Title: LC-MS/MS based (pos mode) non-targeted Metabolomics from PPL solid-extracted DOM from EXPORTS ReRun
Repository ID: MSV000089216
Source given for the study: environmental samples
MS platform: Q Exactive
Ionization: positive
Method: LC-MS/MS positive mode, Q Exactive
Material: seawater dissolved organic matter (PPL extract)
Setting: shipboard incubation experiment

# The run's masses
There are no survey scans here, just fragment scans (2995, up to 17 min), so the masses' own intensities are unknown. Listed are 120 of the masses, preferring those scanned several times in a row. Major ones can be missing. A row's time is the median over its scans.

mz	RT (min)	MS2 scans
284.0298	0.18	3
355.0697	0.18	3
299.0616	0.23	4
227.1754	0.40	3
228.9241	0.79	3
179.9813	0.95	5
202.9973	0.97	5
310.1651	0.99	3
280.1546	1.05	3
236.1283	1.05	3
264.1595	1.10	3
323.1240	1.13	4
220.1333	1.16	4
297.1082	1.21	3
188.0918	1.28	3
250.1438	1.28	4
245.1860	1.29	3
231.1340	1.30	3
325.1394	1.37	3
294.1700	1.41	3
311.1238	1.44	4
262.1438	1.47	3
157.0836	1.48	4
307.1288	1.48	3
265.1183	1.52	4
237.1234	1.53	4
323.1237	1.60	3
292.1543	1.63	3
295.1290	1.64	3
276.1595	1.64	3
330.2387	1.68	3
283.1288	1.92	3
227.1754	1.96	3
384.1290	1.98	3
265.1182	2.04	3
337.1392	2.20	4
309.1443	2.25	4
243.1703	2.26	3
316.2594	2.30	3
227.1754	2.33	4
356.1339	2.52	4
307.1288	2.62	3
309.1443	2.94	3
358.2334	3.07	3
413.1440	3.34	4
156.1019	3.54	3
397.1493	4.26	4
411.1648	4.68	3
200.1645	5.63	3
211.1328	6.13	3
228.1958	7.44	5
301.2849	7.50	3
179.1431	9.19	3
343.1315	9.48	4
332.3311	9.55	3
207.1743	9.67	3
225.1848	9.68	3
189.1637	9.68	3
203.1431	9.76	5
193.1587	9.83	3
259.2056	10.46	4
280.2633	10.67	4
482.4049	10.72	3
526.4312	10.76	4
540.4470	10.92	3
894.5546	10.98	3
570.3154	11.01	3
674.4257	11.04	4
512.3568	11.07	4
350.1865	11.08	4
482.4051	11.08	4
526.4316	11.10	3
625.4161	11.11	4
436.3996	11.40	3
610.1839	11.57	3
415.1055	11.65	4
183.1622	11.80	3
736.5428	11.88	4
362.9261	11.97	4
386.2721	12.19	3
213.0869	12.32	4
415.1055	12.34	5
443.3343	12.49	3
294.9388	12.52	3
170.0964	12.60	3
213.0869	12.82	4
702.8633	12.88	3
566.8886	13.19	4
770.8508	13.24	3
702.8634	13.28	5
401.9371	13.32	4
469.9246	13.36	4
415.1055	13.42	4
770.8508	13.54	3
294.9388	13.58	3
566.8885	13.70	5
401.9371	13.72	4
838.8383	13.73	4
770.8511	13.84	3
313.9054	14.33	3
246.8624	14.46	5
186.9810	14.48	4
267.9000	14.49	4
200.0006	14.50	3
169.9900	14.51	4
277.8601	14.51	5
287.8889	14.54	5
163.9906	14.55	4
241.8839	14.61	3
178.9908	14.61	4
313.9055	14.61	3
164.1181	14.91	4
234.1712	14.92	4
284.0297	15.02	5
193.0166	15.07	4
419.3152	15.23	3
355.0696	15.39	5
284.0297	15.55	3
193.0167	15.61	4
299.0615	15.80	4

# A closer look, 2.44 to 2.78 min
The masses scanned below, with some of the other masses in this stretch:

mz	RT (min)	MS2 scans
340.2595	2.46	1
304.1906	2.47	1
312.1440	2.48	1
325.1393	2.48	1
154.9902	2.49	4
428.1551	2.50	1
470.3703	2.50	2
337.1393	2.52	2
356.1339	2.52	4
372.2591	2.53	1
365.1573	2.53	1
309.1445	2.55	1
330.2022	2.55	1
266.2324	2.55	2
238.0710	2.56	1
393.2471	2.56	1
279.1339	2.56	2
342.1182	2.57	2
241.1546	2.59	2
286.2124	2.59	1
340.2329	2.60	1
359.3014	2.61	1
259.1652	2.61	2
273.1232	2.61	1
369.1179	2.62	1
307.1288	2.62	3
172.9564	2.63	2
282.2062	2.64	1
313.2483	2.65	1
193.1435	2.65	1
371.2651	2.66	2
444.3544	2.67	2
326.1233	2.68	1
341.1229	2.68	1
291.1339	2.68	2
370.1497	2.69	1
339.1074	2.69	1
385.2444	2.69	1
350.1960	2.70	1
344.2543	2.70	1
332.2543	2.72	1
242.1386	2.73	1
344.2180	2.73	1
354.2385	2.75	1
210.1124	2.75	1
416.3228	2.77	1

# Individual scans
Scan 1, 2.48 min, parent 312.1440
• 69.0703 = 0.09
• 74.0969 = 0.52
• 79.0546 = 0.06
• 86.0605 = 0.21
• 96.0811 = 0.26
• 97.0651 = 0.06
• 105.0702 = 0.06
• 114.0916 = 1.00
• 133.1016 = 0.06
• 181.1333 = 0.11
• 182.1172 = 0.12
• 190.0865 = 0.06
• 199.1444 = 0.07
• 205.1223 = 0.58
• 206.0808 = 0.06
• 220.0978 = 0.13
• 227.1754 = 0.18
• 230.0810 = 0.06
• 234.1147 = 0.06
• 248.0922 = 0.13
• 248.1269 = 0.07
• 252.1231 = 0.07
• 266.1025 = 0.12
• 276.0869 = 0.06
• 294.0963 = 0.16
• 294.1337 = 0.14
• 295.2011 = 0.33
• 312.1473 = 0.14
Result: Likely formula C15H21NO6 ([M+H]+, ion C15H22NO6+).
Chance of each structure for C15H21NO6 [M+H]+:
- Domoic acid, CC(=CC=CC(C)C(=O)O)C1CNC(C(=O)O)C1CC(=O)O, p=6%
- COc1cc(C(=O)O)cc(OC)c1OC(=O)CCCCCN (in silico), p=5%
- O=C(O)CCCCCNC(Cc1ccc(O)c(O)c1)C(=O)O (in silico), p=4%
- none of these, p=85%
Fragment ions:
- 69.0703 C5H9+
- 74.0969 C4H12N+
- 79.0546 C6H7+
- 86.0605 C4H8NO+
- 96.0811 C6H10N+
- 97.0651 C6H9O+
- 105.0702 C8H9+
- 114.0916 C6H12NO+
- 133.1016 C10H13+
- 182.1172 C10H16NO2+
- 190.0865 C11H12NO2+
- 205.1223 C13H17O2+
- 206.0808 C11H12NO3+
- 220.0978 C12H14NO3+ (C3H8O3 lost)
- 230.0810 C13H12NO3+
- 248.0922 C13H14NO4+
- 252.1231 C13H18NO4+ (C2H4O2 lost)
- 266.1025 C13H16NO5+ (C2H6O lost)
- 294.1337 C15H20NO5+ (H2O lost)
- 312.1473 precursor

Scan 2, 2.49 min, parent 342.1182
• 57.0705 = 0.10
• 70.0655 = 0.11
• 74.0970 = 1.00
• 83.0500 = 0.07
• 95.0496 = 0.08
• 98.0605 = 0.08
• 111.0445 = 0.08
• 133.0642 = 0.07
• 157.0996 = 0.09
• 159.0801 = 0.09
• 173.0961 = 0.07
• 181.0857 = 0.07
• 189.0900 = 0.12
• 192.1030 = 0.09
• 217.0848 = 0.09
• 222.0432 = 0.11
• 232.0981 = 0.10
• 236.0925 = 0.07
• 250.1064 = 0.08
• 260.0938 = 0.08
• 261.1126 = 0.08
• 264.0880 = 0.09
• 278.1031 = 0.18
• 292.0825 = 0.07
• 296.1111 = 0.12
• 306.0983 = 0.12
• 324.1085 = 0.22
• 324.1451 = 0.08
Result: Likely formula C15H19NO8 ([M+H]+, ion C15H20NO8+).
Fragment ions:
- 57.0705 C4H9+
- 70.0655 C4H8N+
- 74.0970 C4H12N+
- 83.0500 C5H7O+
- 95.0496 C6H7O+
- 98.0605 C5H8NO+
- 111.0445 C6H7O2+
- 133.0642 C9H9O+
- 159.0801 C11H11O+
- 173.0961 C12H13O+
- 181.0857 C10H13O3+
- 192.1030 C11H14NO2+
- 232.0981 C13H14NO3+
- 236.0925 C12H14NO4+
- 264.0880 C13H14NO5+ (C2H6O3 lost)
- 278.1031 C14H16NO5+ (CH2O2 + H2O lost)
- 292.0825 C14H14NO6+
- 306.0983 C15H16NO6+ (2 H2O lost)
- 324.1085 C15H18NO7+ (H2O lost)

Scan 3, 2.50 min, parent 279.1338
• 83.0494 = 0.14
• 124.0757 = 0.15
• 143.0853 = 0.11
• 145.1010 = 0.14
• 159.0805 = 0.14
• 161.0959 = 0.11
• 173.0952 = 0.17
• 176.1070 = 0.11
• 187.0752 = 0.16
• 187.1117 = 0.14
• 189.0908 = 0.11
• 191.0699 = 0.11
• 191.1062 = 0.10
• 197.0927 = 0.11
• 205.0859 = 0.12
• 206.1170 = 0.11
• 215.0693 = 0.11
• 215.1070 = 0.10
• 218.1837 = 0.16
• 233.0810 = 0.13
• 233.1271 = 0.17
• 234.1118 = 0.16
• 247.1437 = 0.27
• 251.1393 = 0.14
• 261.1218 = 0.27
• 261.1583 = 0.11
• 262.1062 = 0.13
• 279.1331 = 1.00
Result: Ion formula probably C14H19N2O4+. A better scan would help confirm this.
Fragment ions:
- 83.0494 C5H7O+
- 124.0757 C7H10NO+
- 143.0853 C11H11+
- 145.1010 C11H13+
- 159.0805 C11H11O+
- 161.0959 C11H13O+
- 176.1070 C11H14NO+
- 187.0752 C12H11O2+ (C2H8N2O2 lost)
- 187.1117 C13H15O+ (CH4N2O3 lost)
- 189.0908 C12H13O2+ (C2H6N2O2 lost)
- 191.0699 C11H11O3+ (C3H8N2O lost)
- 191.1062 C12H15O2+ (C2H4N2O2 lost)
- 197.0927 C9H13N2O3+ (C5H6O lost)
- 205.0859 C12H13O3+ (C2H6N2O lost)
- 233.0810 C13H13O4+ (CH6N2 lost)
- 251.1393 C13H19N2O3+ (CO lost)
- 279.1331 precursor

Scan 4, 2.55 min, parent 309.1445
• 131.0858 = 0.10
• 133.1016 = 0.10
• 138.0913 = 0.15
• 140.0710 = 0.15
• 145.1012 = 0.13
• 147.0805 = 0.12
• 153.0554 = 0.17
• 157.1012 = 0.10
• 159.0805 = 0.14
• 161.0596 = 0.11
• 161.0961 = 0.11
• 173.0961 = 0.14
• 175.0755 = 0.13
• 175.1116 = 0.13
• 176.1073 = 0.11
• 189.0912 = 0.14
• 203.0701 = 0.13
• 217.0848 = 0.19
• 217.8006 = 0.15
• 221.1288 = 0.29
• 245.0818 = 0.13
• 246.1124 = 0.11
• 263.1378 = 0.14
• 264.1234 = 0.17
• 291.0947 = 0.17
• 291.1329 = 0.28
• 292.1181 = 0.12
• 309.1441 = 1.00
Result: The ion is C15H21N2O5+. A better scan would help confirm this.
Fragment ions:
- 131.0858 C10H11+
- 133.1016 C10H13+
- 138.0913 C8H12NO+
- 140.0710 C7H10NO2+
- 145.1012 C11H13+
- 147.0805 C10H11O+
- 153.0554 C8H9O3+
- 157.1012 C12H13+
- 159.0805 C11H11O+
- 161.0596 C10H9O2+
- 161.0961 C11H13O+
- 173.0961 C12H13O+
- 175.0755 C11H11O2+
- 175.1116 C12H15O+
- 176.1073 C11H14NO+
- 189.0912 C12H13O2+
- 203.0701 C12H11O3+
- 221.1288 C12H17N2O2+ (C3H4O3 lost)
- 245.0818 C14H13O4+
- 246.1124 C14H16NO3+ (CH5NO2 lost)
- 264.1234 C14H18NO4+ (CH3NO lost)
- 292.1181 C15H18NO5+ (NH3 lost)
- 309.1441 precursor

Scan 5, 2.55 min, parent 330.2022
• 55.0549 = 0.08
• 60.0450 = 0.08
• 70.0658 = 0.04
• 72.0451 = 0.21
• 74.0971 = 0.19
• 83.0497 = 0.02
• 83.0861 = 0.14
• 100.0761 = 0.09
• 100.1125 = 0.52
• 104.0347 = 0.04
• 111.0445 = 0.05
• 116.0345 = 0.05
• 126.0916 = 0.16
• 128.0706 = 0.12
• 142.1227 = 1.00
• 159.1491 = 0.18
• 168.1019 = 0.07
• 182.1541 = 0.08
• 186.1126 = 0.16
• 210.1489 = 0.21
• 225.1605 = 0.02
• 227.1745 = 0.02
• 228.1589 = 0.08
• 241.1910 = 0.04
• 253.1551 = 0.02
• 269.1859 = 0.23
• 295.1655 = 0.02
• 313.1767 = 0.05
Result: The ion is C15H28N3O5+.
Fragment ions:
- 55.0549 C4H7+
- 60.0450 C2H6NO+
- 70.0658 C4H8N+
- 72.0451 C3H6NO+
- 74.0971 C4H12N+
- 83.0861 C6H11+
- 100.0761 C5H10NO+
- 100.1125 C6H14N+
- 104.0347 C3H6NO3+
- 111.0445 C6H7O2+
- 116.0345 C4H6NO3+
- 126.0916 C7H12NO+
- 128.0706 C6H10NO2+
- 142.1227 C8H16NO+
- 159.1491 C8H19N2O+
- 168.1019 C9H14NO2+
- 182.1541 C11H20NO+
- 186.1126 C9H16NO3+
- 210.1489 C12H20NO2+
- 241.1910 C13H25N2O2+ (C2H3NO3 lost)
- 269.1859 C14H25N2O3+ (CH3NO2 lost)
- 313.1767 C15H25N2O5+ (NH3 lost)

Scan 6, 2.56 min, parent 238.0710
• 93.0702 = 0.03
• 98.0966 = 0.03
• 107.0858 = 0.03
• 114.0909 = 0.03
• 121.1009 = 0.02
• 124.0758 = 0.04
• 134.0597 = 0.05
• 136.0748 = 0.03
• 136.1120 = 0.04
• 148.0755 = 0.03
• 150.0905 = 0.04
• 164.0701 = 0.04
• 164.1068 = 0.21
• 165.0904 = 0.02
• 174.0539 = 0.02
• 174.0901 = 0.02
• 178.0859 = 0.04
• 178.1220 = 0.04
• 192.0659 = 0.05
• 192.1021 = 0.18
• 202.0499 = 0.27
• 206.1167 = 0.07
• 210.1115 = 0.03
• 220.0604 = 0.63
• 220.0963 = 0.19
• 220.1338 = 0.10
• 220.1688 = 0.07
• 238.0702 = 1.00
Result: Ion formula probably C11H12NO5+.
Fragment ions:
- 93.0702 C7H9+
- 107.0858 C8H11+
- 124.0758 C7H10NO+
- 134.0597 C8H8NO+
- 164.0701 C9H10NO2+ (C2H2O3 lost)
- 192.0659 C10H10NO3+ (CH2O2 lost)
- 202.0499 C11H8NO3+ (2 H2O lost)
- 220.0604 C11H10NO4+ (H2O lost)
- 238.0702 precursor

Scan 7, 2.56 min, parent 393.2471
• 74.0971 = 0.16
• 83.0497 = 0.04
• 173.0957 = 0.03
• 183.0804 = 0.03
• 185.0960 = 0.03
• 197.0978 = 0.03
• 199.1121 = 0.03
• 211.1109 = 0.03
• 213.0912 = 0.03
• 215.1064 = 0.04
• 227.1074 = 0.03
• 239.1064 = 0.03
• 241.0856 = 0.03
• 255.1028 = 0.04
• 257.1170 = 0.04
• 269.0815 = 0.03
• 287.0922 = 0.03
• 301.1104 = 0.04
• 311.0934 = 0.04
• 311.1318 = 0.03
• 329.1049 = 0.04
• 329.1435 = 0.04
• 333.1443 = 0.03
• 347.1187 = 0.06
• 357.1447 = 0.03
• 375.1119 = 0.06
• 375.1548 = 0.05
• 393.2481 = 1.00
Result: The ion is C18H34N4NaO4+. Another ion of the same compound would help confirm this.

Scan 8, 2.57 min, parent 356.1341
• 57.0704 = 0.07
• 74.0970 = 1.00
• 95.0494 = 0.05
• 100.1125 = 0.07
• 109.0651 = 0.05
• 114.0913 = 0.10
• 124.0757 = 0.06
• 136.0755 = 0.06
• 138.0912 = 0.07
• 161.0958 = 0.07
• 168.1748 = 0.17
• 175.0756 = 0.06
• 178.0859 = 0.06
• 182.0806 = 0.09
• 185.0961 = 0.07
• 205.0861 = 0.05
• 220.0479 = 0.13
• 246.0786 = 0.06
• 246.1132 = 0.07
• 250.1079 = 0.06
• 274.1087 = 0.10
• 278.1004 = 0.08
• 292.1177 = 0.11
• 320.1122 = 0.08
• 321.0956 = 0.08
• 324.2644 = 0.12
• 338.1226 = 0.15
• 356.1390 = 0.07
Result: Ion formula probably C16H22NO8+.
Fragment ions:
- 57.0704 C4H9+
- 74.0970 C4H12N+
- 95.0494 C6H7O+
- 100.1125 C6H14N+
- 109.0651 C7H9O+
- 114.0913 C6H12NO+
- 124.0757 C7H10NO+
- 136.0755 C8H10NO+
- 138.0912 C8H12NO+
- 161.0958 C11H13O+
- 175.0756 C11H11O2+
- 178.0859 C10H12NO2+
- 185.0961 C13H13O+
- 205.0861 C12H13O3+
- 246.1132 C14H16NO3+
- 250.1079 C13H16NO4+
- 274.1087 C15H16NO4+
- 292.1177 C15H18NO5+ (CH2O2 + H2O lost)
- 356.1390 precursor

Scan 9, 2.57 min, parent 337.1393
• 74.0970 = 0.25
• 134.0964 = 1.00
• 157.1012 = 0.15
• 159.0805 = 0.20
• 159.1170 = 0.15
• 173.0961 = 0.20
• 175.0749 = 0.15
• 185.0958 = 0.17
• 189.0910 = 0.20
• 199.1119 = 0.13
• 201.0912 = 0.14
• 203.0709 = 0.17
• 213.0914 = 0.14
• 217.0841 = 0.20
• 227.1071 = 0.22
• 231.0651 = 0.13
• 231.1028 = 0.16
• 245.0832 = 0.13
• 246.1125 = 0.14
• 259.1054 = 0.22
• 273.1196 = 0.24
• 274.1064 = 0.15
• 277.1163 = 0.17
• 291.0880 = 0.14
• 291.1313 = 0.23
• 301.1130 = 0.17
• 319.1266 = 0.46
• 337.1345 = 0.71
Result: Low-mass fragments fit 173.0961 C12H13O+, 159.1170 C12H15+, 159.0805 C11H11O+, 157.1012 C12H13+, 134.0964 C9H12N+, 74.0970 C4H12N+.

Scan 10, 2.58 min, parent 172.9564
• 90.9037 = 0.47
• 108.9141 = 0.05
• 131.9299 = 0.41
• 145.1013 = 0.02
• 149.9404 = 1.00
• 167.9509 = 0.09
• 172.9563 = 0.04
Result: Reads as inorganic or metal-containing ion.

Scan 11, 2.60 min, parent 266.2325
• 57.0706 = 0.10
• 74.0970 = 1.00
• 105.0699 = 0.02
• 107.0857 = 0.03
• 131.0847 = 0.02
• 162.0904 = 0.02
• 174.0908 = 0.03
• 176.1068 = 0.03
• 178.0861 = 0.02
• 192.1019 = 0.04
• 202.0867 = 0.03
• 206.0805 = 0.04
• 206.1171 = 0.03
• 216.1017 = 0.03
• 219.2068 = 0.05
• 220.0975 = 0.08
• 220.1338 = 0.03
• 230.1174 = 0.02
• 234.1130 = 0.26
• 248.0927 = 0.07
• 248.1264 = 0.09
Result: Ion formula probably C13H32NO4+. The call may need more than this one scan.
Fragment ions:
- 57.0706 C4H9+

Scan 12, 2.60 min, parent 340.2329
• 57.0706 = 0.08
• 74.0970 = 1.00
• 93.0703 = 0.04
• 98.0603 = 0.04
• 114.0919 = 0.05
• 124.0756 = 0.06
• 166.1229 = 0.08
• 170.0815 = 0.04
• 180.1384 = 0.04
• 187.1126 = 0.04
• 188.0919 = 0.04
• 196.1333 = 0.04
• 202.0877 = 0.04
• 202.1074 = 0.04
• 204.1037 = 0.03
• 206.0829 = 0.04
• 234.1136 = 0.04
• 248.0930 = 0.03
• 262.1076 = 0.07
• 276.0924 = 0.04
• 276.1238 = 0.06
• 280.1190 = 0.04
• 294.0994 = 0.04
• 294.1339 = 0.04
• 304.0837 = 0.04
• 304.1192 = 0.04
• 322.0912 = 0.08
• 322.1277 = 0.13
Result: Low-mass fragments fit 124.0756 C7H10NO+, 114.0919 C6H12NO+, 74.0970 C4H12N+. Ranked ion formulas (unconfirmed): C15H34NO7+ 0.31.

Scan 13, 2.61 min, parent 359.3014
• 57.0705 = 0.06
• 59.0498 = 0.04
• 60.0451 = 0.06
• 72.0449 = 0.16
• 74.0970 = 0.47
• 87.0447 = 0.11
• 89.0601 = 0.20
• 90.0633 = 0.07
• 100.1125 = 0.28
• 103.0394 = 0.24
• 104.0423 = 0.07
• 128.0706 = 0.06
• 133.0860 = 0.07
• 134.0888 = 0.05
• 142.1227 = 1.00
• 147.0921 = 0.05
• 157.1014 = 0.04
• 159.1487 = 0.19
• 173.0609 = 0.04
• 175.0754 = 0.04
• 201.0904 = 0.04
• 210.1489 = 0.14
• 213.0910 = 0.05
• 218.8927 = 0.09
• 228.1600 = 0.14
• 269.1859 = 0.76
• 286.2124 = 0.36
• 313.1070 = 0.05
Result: Low-mass fragments fit 147.0921 C9H11N2+, 142.1227 C8H16NO+, 133.0860 C6H13O3+, 128.0706 C6H10NO2+, 103.0394 C4H7O3+, 100.1125 C6H14N+, 89.0601 C4H9O2+, 87.0447 C4H7O2+, 74.0970 C4H12N+, 72.0449 C3H6NO+. Ranked ion formulas (unconfirmed): C18H39N4O3+ 0.27.

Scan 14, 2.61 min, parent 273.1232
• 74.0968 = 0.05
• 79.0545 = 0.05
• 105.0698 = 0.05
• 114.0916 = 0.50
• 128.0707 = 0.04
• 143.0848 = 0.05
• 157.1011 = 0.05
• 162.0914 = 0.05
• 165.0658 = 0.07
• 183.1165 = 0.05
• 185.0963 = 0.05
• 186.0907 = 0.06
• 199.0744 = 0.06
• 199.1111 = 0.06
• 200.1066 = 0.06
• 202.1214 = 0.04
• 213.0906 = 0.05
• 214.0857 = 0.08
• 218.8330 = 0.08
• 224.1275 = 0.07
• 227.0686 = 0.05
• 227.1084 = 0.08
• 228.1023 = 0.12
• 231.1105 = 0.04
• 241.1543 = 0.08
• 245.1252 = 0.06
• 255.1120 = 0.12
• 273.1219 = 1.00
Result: Precursor loses CH3NO to 228.1023. Ranked ion formulas (unconfirmed): C15H17N2O3+ 0.89. Top candidate: [M+H]+ of C15H16N2O3. Assuming C15H17N2O3+: peaks explained: 228.1023 C14H14NO2+, 213.0906 C14H13O2+, 200.1066 C13H14NO+, 185.0963 C13H13O+, 183.1165 C14H15+, 165.0658 C8H9N2O2+, 162.0914 C10H12NO+, 157.1011 C12H13+, 128.0707 C6H10NO2+, 114.0916 C6H12NO+, 105.0698 C8H9+, 79.0545 C6H7+.

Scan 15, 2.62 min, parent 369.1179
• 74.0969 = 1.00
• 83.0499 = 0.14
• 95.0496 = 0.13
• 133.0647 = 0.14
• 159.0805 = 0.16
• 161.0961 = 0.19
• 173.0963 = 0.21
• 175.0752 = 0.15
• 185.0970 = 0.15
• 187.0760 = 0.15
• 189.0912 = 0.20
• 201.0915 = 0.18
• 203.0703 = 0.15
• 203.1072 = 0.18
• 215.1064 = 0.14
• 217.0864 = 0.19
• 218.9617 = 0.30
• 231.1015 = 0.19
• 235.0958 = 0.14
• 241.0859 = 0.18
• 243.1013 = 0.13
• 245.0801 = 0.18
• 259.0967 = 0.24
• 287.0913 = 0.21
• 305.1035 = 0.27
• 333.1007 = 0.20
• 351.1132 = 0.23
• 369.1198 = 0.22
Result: Likely formula C17H20O9 ([M+H]+, ion C17H21O9+).
Fragment ions:
- 83.0499 C5H7O+
- 95.0496 C6H7O+
- 133.0647 C9H9O+
- 159.0805 C11H11O+
- 161.0961 C11H13O+
- 173.0963 C12H13O+
- 175.0752 C11H11O2+
- 185.0970 C13H13O+
- 187.0760 C12H11O2+
- 189.0912 C12H13O2+
- 201.0915 C13H13O2+
- 203.0703 C12H11O3+
- 203.1072 C13H15O2+
- 215.1064 C14H15O2+
- 217.0864 C13H13O3+
- 231.1015 C14H15O3+
- 241.0859 C15H13O3+
- 243.1013 C15H15O3+
- 259.0967 C15H15O4+
- 287.0913 C16H15O5+
- 305.1035 C16H17O6+ (CH2O2 + H2O lost)
- 369.1198 precursor

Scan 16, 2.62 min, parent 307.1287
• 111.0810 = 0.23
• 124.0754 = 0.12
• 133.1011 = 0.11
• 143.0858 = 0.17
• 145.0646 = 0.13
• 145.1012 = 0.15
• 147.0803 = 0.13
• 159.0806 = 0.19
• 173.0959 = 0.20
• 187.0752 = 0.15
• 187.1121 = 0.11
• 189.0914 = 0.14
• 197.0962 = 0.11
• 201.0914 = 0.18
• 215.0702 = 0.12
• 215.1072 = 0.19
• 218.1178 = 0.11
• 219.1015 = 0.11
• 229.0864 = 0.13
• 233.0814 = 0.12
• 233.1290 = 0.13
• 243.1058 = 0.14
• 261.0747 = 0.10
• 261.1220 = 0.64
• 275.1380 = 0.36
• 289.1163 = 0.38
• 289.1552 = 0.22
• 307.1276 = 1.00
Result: Precursor loses C2H2O3 to 233.1290. Low-mass fragments fit 145.1012 C11H13+, 143.0858 C11H11+, 133.1011 C10H13+, 111.0810 C7H11O+.

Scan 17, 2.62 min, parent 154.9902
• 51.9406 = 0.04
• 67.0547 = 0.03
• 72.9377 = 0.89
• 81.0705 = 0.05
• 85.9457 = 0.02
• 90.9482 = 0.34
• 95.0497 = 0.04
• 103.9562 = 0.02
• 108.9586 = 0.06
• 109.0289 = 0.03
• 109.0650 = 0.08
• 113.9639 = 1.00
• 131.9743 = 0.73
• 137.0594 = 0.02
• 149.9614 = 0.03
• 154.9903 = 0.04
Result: Reads as inorganic or metal-containing ion.

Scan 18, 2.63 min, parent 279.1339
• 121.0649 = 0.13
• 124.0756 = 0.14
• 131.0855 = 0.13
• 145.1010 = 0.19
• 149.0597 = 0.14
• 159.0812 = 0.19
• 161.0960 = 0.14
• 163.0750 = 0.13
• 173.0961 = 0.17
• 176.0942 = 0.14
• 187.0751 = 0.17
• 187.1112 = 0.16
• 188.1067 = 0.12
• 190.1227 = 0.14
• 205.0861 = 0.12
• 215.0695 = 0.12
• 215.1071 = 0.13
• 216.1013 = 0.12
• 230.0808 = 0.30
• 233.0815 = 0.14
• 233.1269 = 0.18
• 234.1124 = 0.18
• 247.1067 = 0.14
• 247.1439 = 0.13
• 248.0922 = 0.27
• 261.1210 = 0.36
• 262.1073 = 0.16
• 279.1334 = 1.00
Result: Ion formula probably C14H19N2O4+.
Fragment ions:
- 121.0649 C8H9O+
- 124.0756 C7H10NO+
- 131.0855 C10H11+
- 145.1010 C11H13+
- 149.0597 C9H9O2+
- 159.0812 C11H11O+
- 161.0960 C11H13O+
- 163.0750 C10H11O2+
- 173.0961 C12H13O+
- 176.0942 C10H12N2O+•
- 187.0751 C12H11O2+ (C2H8N2O2 lost)
- 187.1112 C13H15O+ (CH4N2O3 lost)
- 188.1067 C12H14NO+ (C2H5NO3 lost)
- 190.1227 C12H16NO+ (C2H3NO3 lost)
- 205.0861 C12H13O3+ (C2H6N2O lost)
- 230.0808 C13H12NO3+
- 233.0815 C13H13O4+ (CH6N2 lost)
- 234.1124 C13H16NO3+ (CH3NO lost)
- 248.0922 C13H14NO4+ (CH5N lost)
- 262.1073 C14H16NO4+ (NH3 lost)
- 279.1334 precursor

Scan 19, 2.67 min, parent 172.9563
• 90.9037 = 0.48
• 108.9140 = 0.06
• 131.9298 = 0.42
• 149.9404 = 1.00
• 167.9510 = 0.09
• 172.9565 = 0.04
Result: Reads as inorganic or metal-containing ion.

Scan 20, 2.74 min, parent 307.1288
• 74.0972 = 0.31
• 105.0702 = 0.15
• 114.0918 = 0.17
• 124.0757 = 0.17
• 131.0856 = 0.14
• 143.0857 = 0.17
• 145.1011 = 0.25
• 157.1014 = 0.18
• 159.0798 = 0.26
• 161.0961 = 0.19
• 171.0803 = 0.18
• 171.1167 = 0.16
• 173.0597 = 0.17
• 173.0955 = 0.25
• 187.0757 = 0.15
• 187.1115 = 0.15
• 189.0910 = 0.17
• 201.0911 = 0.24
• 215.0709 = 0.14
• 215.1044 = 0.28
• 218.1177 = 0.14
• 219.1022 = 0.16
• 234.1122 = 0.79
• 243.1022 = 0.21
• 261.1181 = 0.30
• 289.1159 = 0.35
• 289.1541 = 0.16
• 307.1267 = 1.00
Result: Low-mass fragments fit 171.0803 C12H11O+, 161.0961 C11H13O+, 157.1014 C12H13+, 145.1011 C11H13+, 143.0857 C11H11+, 131.0856 C10H11+, 124.0757 C7H10NO+, 114.0918 C6H12NO+, 105.0702 C8H9+.

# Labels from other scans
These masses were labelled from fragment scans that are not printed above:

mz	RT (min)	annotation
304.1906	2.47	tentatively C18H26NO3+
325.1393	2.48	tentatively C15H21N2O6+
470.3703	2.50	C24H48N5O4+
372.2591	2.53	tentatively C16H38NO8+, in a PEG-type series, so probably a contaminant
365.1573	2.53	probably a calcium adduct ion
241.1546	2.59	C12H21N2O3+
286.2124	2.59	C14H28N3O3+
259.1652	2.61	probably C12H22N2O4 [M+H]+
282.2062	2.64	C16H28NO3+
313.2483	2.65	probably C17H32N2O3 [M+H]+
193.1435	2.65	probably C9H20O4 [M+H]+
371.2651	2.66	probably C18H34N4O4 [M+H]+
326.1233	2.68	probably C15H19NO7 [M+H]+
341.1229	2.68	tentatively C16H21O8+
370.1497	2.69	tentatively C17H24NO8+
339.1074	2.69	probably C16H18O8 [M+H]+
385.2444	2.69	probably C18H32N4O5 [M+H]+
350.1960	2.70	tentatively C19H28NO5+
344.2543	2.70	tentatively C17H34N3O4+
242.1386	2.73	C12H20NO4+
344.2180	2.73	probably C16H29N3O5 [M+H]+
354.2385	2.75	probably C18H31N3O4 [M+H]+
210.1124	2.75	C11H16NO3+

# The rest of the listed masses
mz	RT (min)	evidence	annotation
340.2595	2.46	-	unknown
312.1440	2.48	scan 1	probably C15H21NO6 [M+H]+
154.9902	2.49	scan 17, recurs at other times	probably an inorganic or metal-containing ion (perhaps background, or a peak's tail)
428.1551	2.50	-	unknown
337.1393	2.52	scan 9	unknown
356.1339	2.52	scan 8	tentatively C16H22NO8+
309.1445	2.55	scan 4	probably C15H21N2O5+
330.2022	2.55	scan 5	C15H28N3O5+
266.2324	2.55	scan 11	tentatively C13H32NO4+
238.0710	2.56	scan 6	tentatively C11H12NO5+
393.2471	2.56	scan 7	probably C18H34N4NaO4+
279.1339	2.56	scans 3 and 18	tentatively C14H19N2O4+
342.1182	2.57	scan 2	probably C15H19NO8 [M+H]+
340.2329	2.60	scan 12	unknown
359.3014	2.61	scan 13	unknown
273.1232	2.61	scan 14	unknown
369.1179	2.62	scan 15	probably C17H20O9 [M+H]+
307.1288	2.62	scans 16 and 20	unknown
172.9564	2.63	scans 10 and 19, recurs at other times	probably an inorganic or metal-containing ion (perhaps background, or a peak's tail)
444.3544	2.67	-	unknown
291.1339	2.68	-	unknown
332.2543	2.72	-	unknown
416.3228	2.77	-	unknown